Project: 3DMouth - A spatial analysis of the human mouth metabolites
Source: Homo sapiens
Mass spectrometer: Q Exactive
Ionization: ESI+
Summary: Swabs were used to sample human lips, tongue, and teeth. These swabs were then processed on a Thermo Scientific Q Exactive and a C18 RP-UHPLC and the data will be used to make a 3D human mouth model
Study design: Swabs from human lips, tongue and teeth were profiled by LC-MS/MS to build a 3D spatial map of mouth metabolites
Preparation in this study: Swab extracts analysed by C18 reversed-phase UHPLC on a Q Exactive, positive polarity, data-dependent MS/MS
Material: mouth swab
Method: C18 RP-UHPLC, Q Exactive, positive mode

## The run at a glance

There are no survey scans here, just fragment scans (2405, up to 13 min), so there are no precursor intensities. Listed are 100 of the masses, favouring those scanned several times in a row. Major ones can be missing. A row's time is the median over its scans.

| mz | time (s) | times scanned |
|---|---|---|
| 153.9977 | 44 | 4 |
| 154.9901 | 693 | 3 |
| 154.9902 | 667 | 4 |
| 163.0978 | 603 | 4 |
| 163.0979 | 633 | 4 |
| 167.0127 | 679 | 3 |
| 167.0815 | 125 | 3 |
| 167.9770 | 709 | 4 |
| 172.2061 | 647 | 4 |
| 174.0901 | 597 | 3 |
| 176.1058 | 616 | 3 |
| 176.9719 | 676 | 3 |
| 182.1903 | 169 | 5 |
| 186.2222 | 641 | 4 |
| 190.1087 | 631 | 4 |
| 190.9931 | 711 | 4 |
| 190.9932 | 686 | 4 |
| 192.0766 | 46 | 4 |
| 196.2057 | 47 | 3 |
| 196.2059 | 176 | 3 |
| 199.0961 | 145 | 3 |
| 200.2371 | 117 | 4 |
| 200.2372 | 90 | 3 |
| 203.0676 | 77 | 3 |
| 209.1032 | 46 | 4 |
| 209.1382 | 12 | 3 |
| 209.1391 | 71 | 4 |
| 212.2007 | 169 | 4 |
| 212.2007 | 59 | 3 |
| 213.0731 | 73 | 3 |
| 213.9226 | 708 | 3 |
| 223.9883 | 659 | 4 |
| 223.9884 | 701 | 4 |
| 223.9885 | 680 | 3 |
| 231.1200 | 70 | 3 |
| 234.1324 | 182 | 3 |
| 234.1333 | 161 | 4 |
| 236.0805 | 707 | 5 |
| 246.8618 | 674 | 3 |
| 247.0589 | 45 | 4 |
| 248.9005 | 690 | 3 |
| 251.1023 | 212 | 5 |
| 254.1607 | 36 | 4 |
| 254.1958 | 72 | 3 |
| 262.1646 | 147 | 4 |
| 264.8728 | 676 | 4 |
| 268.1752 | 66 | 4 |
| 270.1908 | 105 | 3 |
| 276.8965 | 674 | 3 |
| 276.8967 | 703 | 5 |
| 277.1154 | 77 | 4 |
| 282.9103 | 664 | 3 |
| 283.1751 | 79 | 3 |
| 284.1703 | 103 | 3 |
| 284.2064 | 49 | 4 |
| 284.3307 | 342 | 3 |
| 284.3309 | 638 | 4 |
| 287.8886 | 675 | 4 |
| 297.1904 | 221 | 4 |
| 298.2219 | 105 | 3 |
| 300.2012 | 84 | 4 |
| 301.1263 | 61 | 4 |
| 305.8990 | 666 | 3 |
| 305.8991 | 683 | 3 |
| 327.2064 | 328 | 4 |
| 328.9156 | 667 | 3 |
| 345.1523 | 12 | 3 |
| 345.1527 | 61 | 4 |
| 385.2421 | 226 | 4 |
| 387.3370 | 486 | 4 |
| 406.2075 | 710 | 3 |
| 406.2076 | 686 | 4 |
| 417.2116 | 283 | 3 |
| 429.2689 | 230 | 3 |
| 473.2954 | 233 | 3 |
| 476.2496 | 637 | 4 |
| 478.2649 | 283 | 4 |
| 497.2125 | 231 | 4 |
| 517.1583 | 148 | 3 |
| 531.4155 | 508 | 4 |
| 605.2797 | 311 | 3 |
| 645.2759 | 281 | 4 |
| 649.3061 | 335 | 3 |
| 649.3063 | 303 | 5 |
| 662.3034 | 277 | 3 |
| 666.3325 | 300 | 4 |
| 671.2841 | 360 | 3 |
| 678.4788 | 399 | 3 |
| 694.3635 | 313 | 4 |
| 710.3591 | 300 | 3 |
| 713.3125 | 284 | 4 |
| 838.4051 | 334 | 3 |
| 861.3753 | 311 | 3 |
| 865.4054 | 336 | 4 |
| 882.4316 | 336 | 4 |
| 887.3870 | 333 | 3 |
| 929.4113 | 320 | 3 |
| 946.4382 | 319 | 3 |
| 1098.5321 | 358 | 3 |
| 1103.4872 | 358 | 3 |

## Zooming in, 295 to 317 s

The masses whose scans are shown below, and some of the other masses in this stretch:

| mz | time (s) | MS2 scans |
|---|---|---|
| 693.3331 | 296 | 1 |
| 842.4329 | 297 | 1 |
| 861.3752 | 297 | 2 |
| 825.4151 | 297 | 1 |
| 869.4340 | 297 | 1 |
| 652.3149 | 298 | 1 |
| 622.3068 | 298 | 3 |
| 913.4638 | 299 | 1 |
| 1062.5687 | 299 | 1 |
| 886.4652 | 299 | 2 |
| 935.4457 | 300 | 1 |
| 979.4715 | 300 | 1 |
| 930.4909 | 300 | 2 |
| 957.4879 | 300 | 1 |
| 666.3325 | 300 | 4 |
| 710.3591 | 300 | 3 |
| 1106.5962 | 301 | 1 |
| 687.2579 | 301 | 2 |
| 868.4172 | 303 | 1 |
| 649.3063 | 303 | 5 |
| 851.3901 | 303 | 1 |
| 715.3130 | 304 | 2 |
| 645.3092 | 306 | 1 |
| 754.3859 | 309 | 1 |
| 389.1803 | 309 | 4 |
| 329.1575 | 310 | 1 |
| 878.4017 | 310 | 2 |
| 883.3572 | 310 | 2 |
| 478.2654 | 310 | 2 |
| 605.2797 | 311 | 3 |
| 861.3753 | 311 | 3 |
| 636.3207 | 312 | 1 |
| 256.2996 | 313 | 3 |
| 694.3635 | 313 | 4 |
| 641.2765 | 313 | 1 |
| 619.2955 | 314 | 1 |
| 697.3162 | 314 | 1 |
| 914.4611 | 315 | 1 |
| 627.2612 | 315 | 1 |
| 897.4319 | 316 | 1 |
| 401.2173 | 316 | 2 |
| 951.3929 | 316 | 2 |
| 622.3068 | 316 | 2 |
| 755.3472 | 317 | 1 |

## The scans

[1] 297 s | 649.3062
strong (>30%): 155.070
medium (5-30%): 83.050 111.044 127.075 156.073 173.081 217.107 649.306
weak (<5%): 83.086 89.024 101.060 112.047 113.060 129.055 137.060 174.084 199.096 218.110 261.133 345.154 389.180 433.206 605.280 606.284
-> Best ion formula, uncertain: C30H49O15+. (p = 0.66).
Assigned peaks: 83.050: C5H7O+; 111.044: C6H7O2+; 127.075: C7H11O2+; 173.081: C8H13O4+; 217.107: C10H17O5+; 649.306: precursor
Possible structures for C30H48O15 [M+H]+ (probability): O=C1CCCCC(=O)OCCOCCOC(=O)CCCCC(=O)OCCOCCOC(=O)CCCCC(=O)OCCOCCO1 (in silico) (0.22); none of these (0.78)

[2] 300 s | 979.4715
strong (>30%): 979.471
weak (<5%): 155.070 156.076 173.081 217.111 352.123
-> Best ion formula, uncertain: C44H76NaO22+. This ion alone may not settle the call. (p = 0.83).
Assigned peaks: 217.111: C10H17O5+; 979.471: precursor

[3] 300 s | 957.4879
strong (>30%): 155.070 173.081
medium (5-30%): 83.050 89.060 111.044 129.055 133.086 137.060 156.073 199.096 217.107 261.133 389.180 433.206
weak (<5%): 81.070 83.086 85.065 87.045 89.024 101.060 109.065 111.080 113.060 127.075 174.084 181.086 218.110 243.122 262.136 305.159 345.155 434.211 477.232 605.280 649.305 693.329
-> Best ion formula, uncertain: C44H77O22+. This ion alone may not settle the call. (p = 0.75).
Assigned peaks: 83.050: C5H7O+; 89.060: C4H9O2+; 111.044: C6H7O2+; 127.075: C7H11O2+; 129.055: C6H9O3+; 137.060: C8H9O2+; 173.081: C8H13O4+; 199.096: C10H15O4+; 217.107: C10H17O5+; 261.133: C12H21O6+

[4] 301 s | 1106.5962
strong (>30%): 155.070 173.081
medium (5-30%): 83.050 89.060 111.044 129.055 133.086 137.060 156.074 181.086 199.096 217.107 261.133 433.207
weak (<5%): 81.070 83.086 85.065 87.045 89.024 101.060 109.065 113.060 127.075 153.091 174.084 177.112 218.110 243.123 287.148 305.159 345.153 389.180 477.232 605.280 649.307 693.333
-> C50H92NO25+; most likely C50H88O25 as [M+NH4]+. No structure assigned. (p = 0.77).
Assigned peaks: 83.050: C5H7O+; 89.060: C4H9O2+; 109.065: C7H9O+; 111.044: C6H7O2+; 127.075: C7H11O2+; 129.055: C6H9O3+; 137.060: C8H9O2+; 173.081: C8H13O4+; 181.086: C10H13O3+; 199.096: C10H15O4+; 217.107: C10H17O5+; 261.133: C12H21O6+

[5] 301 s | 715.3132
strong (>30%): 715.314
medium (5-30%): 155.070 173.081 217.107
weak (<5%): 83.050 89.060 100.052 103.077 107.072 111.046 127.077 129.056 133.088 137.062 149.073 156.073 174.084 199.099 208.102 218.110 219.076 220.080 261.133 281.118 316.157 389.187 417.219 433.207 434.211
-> C32H52NaO16+; most likely C32H52O16 as [M+Na]+. No structure assigned. (p = 0.90). Likely class: Carboxylic acids and derivatives. This ion alone may not settle the call.
Assigned peaks: 83.050: C5H7O+; 89.060: C4H9O2+; 103.077: C5H11O2+; 107.072: C4H11O3+; 111.046: C6H7O2+; 127.077: C7H11O2+; 129.056: C6H9O3+; 137.062: C8H9O2+; 199.099: C10H15O4+; 715.314: precursor

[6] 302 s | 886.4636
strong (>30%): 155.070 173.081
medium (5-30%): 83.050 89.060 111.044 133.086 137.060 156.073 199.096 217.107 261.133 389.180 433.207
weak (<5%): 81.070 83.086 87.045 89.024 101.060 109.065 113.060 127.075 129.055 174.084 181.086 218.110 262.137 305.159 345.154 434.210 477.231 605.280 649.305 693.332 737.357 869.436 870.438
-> Best ion formula, uncertain: C40H72NO20+. (p = 0.84).
Assigned peaks: 83.050: C5H7O+; 89.060: C4H9O2+; 111.044: C6H7O2+; 129.055: C6H9O3+; 137.060: C8H9O2+; 173.081: C8H13O4+; 199.096: C10H15O4+; 217.107: C10H17O5+; 261.133: C12H21O6+; 869.436: C40H69O20+ loss of NH3

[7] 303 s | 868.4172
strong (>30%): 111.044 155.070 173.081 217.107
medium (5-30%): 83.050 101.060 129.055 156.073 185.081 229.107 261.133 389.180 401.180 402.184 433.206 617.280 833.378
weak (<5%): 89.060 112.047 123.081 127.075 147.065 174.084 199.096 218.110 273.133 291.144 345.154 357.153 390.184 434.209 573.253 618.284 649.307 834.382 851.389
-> Best ion formula, uncertain: C39H66NO20+. (p = 0.85).
Assigned peaks: 83.050: C5H7O+; 101.060: C5H9O2+; 111.044: C6H7O2+; 129.055: C6H9O3+; 147.065: C6H11O4+; 173.081: C8H13O4+; 185.081: C9H13O4+; 199.096: C10H15O4+; 217.107: C10H17O5+; 229.107: C11H17O5+; 261.133: C12H21O6+; 617.280: C29H45O14+; 833.378: C39H61O19+ loss of H2O + NH3

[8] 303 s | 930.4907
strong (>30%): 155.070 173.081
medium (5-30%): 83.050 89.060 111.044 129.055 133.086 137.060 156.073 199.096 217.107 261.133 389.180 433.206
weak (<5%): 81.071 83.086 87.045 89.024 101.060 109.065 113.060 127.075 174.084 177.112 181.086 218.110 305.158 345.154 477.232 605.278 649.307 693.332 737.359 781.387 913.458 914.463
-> Best ion formula, uncertain: C42H76NO21+. (p = 0.58).
Assigned peaks: 83.050: C5H7O+; 89.060: C4H9O2+; 111.044: C6H7O2+; 127.075: C7H11O2+; 129.055: C6H9O3+; 137.060: C8H9O2+; 173.081: C8H13O4+; 199.096: C10H15O4+; 217.107: C10H17O5+; 261.133: C12H21O6+

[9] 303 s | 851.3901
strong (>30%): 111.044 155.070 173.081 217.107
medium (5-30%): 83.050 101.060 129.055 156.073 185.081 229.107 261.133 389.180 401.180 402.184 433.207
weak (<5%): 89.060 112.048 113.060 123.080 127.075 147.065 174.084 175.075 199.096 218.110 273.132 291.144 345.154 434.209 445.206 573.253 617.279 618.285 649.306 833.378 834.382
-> Best ion formula, uncertain: C39H63O20+. (p = 0.69).
Assigned peaks: 83.050: C5H7O+; 101.060: C5H9O2+; 111.044: C6H7O2+; 129.055: C6H9O3+; 173.081: C8H13O4+; 185.081: C9H13O4+; 217.107: C10H17O5+; 229.107: C11H17O5+; 261.133: C12H21O6+; 617.279: C29H45O14+; 833.378: C39H61O19+ loss of H2O

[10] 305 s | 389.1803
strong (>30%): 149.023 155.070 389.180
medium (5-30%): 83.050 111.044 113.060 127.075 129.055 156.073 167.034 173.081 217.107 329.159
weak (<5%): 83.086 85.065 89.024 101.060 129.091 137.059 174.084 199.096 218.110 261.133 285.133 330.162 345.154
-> Tentatively 1,4,7,14,17-pentaoxacyclotricosane-8,13,18,23-tetrone, O=C1CCCCC(=O)OCCOC(=O)CCCCC(=O)OCCOCCO1 (C18H28O9, [M+H]+). (p = 0.65).
Assigned peaks: 83.050: C5H7O+; 111.044: C6H7O2+; 113.060: C6H9O2+; 127.075: C7H11O2+; 129.055: C6H9O3+; 149.023: C8H5O3+; 167.034: C8H7O4+; 173.081: C8H13O4+; 217.107: C10H17O5+ loss of C8H12O4; 329.159: C16H25O7+ loss of C2H4O2; 345.154: C16H25O8+ loss of C2H4O; 389.180: precursor
Possible structures for C18H28O9 [M+H]+ (probability): 1,4,7,14,17-pentaoxacyclotricosane-8,13,18,23-tetrone, O=C1CCCCC(=O)OCCOC(=O)CCCCC(=O)OCCOCCO1 (0.65); none of these (0.35)

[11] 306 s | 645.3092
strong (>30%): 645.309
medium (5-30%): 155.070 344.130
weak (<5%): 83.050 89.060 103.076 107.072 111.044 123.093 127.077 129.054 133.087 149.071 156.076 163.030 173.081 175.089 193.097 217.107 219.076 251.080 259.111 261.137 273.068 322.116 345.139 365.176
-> C29H50NaO14+; most likely C29H50O14 as [M+Na]+. No structure assigned. This ion alone may not settle the call. (p = 0.84).
Assigned peaks: 83.050: C5H7O+; 89.060: C4H9O2+; 103.076: C5H11O2+; 107.072: C4H11O3+; 111.044: C6H7O2+; 127.077: C7H11O2+; 251.080: C9H15O8+; 261.137: C12H21O6+; 365.176: C14H30NaO9+; 645.309: precursor

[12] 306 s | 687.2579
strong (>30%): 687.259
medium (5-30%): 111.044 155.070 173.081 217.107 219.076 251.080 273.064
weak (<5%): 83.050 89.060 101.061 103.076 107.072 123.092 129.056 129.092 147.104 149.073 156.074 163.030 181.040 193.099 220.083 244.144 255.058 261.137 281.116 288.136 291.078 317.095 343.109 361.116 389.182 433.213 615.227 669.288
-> C30H48KO15+; most likely C30H48O15 as [M+K]+. No structure assigned. This ion alone may not settle the call. (p = 0.72).
Assigned peaks: 83.050: C5H7O+; 89.060: C4H9O2+; 101.061: C5H9O2+; 103.076: C5H11O2+; 111.044: C6H7O2+; 129.056: C6H9O3+; 129.092: C7H13O2+; 149.073: C8H14K+; 173.081: C8H13O4+; 181.040: C11H10K+; 193.099: C10H18KO+; 217.107: C10H17O5+; 251.080: C9H15O8+; 255.058: C17H12K+; 261.137: C12H21O6+; 273.064: C11H13O8+; 291.078: C17H16KO2+; 361.116: C15H21O10+; 389.182: C18H29O9+; 433.213: C20H33O10+; 615.227: C30H40KO11+; 687.259: precursor

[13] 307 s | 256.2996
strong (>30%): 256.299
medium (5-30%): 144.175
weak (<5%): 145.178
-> The ion is C17H38N+. (p = 1.00). Likely class: Organonitrogen compounds.
Assigned peaks: 144.175: C9H22N+ loss of C8H16; 256.299: precursor

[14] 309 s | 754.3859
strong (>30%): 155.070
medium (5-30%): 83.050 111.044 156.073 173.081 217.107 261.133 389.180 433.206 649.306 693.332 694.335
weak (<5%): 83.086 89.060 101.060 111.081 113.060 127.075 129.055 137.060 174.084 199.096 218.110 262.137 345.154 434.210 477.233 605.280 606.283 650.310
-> C34H60NO17+; most likely C34H56O17 as [M+NH4]+. No structure assigned. (p = 0.84).
Assigned peaks: 83.050: C5H7O+; 111.044: C6H7O2+; 127.075: C7H11O2+; 129.055: C6H9O3+; 173.081: C8H13O4+; 217.107: C10H17O5+; 261.133: C12H21O6+; 433.206: C20H33O10+; 649.306: C30H49O15+ loss of C4H11NO2; 693.332: C32H53O16+ loss of C2H7NO

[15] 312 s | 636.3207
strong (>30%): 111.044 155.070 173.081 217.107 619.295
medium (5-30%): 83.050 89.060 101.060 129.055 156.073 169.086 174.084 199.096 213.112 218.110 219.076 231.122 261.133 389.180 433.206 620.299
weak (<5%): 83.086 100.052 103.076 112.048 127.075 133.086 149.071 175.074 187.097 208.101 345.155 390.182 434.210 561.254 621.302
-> Best ion formula, uncertain: C29H50NO14+. (p = 0.74).
Assigned peaks: 83.050: C5H7O+; 89.060: C4H9O2+; 101.060: C5H9O2+; 111.044: C6H7O2+; 129.055: C6H9O3+; 169.086: C9H13O3+; 173.081: C8H13O4+; 199.096: C10H15O4+; 213.112: C11H17O4+; 217.107: C10H17O5+; 231.122: C11H19O5+; 261.133: C12H21O6+; 389.180: C18H29O9+; 433.206: C20H33O10+; 619.295: C29H47O14+ loss of NH3

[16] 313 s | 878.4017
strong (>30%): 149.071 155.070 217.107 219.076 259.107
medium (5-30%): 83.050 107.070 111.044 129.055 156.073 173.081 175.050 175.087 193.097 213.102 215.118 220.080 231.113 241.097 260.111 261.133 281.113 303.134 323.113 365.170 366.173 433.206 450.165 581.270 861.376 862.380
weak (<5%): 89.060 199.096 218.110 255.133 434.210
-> Best ion formula, uncertain: C41H60N5O16+. (p = 0.58).
Assigned peaks: 83.050: C5H7O+; 89.060: C4H9O2+; 107.070: C4H11O3+; 111.044: C6H7O2+; 129.055: C6H9O3+; 149.071: C8H9N2O+; 173.081: C8H13O4+; 175.050: C9H7N2O2+; 193.097: C10H13N2O2+; 199.096: C10H15O4+; 215.118: C13H15N2O+; 219.076: C11H11N2O3+; 861.376: C41H57N4O16+ loss of NH3; 862.380: C40H56N5O16+ loss of CH4

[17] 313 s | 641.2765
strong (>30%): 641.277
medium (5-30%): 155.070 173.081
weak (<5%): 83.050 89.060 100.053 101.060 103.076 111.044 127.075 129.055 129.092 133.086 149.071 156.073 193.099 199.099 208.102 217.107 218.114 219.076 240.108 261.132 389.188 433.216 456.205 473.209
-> Best ion formula, uncertain: C29H46NaO14+. This ion alone may not settle the call. (p = 0.73).
Assigned peaks: 83.050: C5H7O+; 89.060: C4H9O2+; 101.060: C5H9O2+; 103.076: C5H11O2+; 111.044: C6H7O2+; 129.092: C7H13O2+; 473.209: C22H33O11+ loss of C7H13NaO3; 641.277: precursor

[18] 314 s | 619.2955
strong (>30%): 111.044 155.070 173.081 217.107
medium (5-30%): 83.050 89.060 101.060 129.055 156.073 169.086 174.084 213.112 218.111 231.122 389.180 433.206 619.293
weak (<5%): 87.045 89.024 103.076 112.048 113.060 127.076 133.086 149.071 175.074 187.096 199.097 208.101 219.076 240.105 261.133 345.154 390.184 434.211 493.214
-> Best ion formula, uncertain: C29H47O14+. This ion alone may not settle the call. (p = 0.71).
Assigned peaks: 83.050: C5H7O+; 89.060: C4H9O2+; 101.060: C5H9O2+; 103.076: C5H11O2+; 111.044: C6H7O2+; 127.076: C7H11O2+; 129.055: C6H9O3+; 169.086: C9H13O3+; 173.081: C8H13O4+; 187.096: C9H15O4+; 199.097: C10H15O4+; 213.112: C11H17O4+; 217.107: C10H17O5+; 231.122: C11H19O5+; 261.133: C12H21O6+; 389.180: C18H29O9+; 433.206: C20H33O10+ loss of C9H14O4; 619.293: precursor

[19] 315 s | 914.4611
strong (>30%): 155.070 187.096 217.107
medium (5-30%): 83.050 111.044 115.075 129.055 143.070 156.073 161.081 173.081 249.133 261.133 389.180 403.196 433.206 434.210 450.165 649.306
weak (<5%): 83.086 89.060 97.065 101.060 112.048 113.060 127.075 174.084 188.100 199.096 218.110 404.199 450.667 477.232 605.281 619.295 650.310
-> C41H72NO21+; most likely C41H68O21 as [M+NH4]+. No structure assigned. (p = 0.90).
Assigned peaks: 83.050: C5H7O+; 111.044: C6H7O2+; 115.075: C6H11O2+; 129.055: C6H9O3+; 143.070: C7H11O3+; 161.081: C7H13O4+; 173.081: C8H13O4+; 187.096: C9H15O4+; 217.107: C10H17O5+; 249.133: C11H21O6+; 261.133: C12H21O6+; 450.165: C18H28NO12+; 649.306: C30H49O15+

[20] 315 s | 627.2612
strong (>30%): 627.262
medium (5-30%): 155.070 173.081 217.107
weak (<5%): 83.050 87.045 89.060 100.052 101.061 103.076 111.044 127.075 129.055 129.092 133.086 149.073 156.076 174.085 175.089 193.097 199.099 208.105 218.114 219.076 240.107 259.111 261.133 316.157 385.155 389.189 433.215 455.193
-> Best ion formula, uncertain: C28H44NaO14+. This ion alone may not settle the call. (p = 0.72).
Assigned peaks: 83.050: C5H7O+; 87.045: C4H7O2+; 89.060: C4H9O2+; 101.061: C5H9O2+; 103.076: C5H11O2+; 111.044: C6H7O2+; 127.075: C7H11O2+; 199.099: C10H15O4+; 627.262: precursor

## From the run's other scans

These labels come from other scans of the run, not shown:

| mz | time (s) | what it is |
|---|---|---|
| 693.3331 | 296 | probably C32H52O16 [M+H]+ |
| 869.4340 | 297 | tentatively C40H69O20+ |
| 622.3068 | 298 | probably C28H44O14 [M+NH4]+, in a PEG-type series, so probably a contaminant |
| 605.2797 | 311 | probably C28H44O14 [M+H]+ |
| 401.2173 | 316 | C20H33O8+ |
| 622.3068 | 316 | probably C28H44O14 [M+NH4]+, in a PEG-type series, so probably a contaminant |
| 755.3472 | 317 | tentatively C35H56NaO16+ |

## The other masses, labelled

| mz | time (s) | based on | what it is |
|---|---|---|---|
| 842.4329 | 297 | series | probably an ethoxylated polymer, one of a series with steps of C2H4O |
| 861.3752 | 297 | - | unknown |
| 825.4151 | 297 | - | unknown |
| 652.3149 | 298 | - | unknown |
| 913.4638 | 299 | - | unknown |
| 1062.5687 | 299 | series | probably an ethoxylated polymer, one of a series with steps of C2H4O |
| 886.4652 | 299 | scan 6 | tentatively C40H72NO20+, in a PEG-type series, so probably a contaminant |
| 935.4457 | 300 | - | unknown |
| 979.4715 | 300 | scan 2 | tentatively C44H76NaO22+ |
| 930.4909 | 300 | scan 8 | tentatively C42H76NO21+, in a PEG-type series, so probably a contaminant |
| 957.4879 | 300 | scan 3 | tentatively C44H77O22+ |
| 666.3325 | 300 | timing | probably [M+NH4]+ of the molecule that gives 687.2579 (C30H48O15) |
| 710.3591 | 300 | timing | probably [M+NH4]+ of the molecule that gives 715.3130 (C32H52O16) |
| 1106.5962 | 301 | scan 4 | probably C50H88O25 [M+NH4]+, in a PEG-type series, so probably a contaminant |
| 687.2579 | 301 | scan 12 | probably C30H48O15 [M+K]+ |
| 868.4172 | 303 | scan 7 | tentatively C39H66NO20+ |
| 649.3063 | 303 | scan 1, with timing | probably [M+H]+ of the molecule that gives 687.2579 (C30H48O15) |
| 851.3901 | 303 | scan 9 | tentatively C39H63O20+ |
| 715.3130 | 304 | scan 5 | probably C32H52O16 [M+Na]+ |
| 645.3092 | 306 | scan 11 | probably C29H50O14 [M+Na]+ |
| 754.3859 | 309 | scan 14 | probably C34H56O17 [M+NH4]+, in a PEG-type series, so probably a contaminant |
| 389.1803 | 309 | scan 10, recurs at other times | tentatively 1,4,7,14,17-pentaoxacyclotricosane-8,13,18,23-tetrone, C18H28O9 [M+H]+, usually a lab contaminant (perhaps background, or a peak's tail) |
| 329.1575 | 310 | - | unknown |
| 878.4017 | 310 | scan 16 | tentatively C41H60N5O16+ |
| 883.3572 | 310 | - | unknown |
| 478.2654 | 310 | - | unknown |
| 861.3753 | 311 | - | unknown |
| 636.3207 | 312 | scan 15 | tentatively C29H50NO14+ |
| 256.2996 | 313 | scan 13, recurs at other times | C17H38N+ (perhaps background, or a peak's tail) |
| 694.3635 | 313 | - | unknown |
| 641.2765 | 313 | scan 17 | tentatively C29H46NaO14+ |
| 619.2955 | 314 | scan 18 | tentatively C29H47O14+ |
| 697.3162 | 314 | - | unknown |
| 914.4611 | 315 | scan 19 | probably C41H68O21 [M+NH4]+ |
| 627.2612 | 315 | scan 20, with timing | probably [M+Na]+ of the molecule that gives 605.2797 (C28H44O14) |
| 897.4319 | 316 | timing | probably [M+H]+ of the molecule that gives 914.4611 (C41H68O21) |
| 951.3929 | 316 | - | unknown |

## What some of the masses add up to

- At 301 s, 3 masses probably come from one molecule, C30H48O15: 687.2579 [M+K]+, 649.3063 [M+H]+ and 666.3325 [M+NH4]+.
- At 304 s, 2 masses probably come from one molecule, C32H52O16: 715.3130 [M+Na]+ and 710.3591 [M+NH4]+.
- At 311 s, 2 masses probably come from one molecule, C28H44O14: 605.2797 [M+H]+ and 627.2612 [M+Na]+.
- At 315 s, 2 masses probably come from one molecule, C41H68O21: 914.4611 [M+NH4]+ and 897.4319 [M+H]+.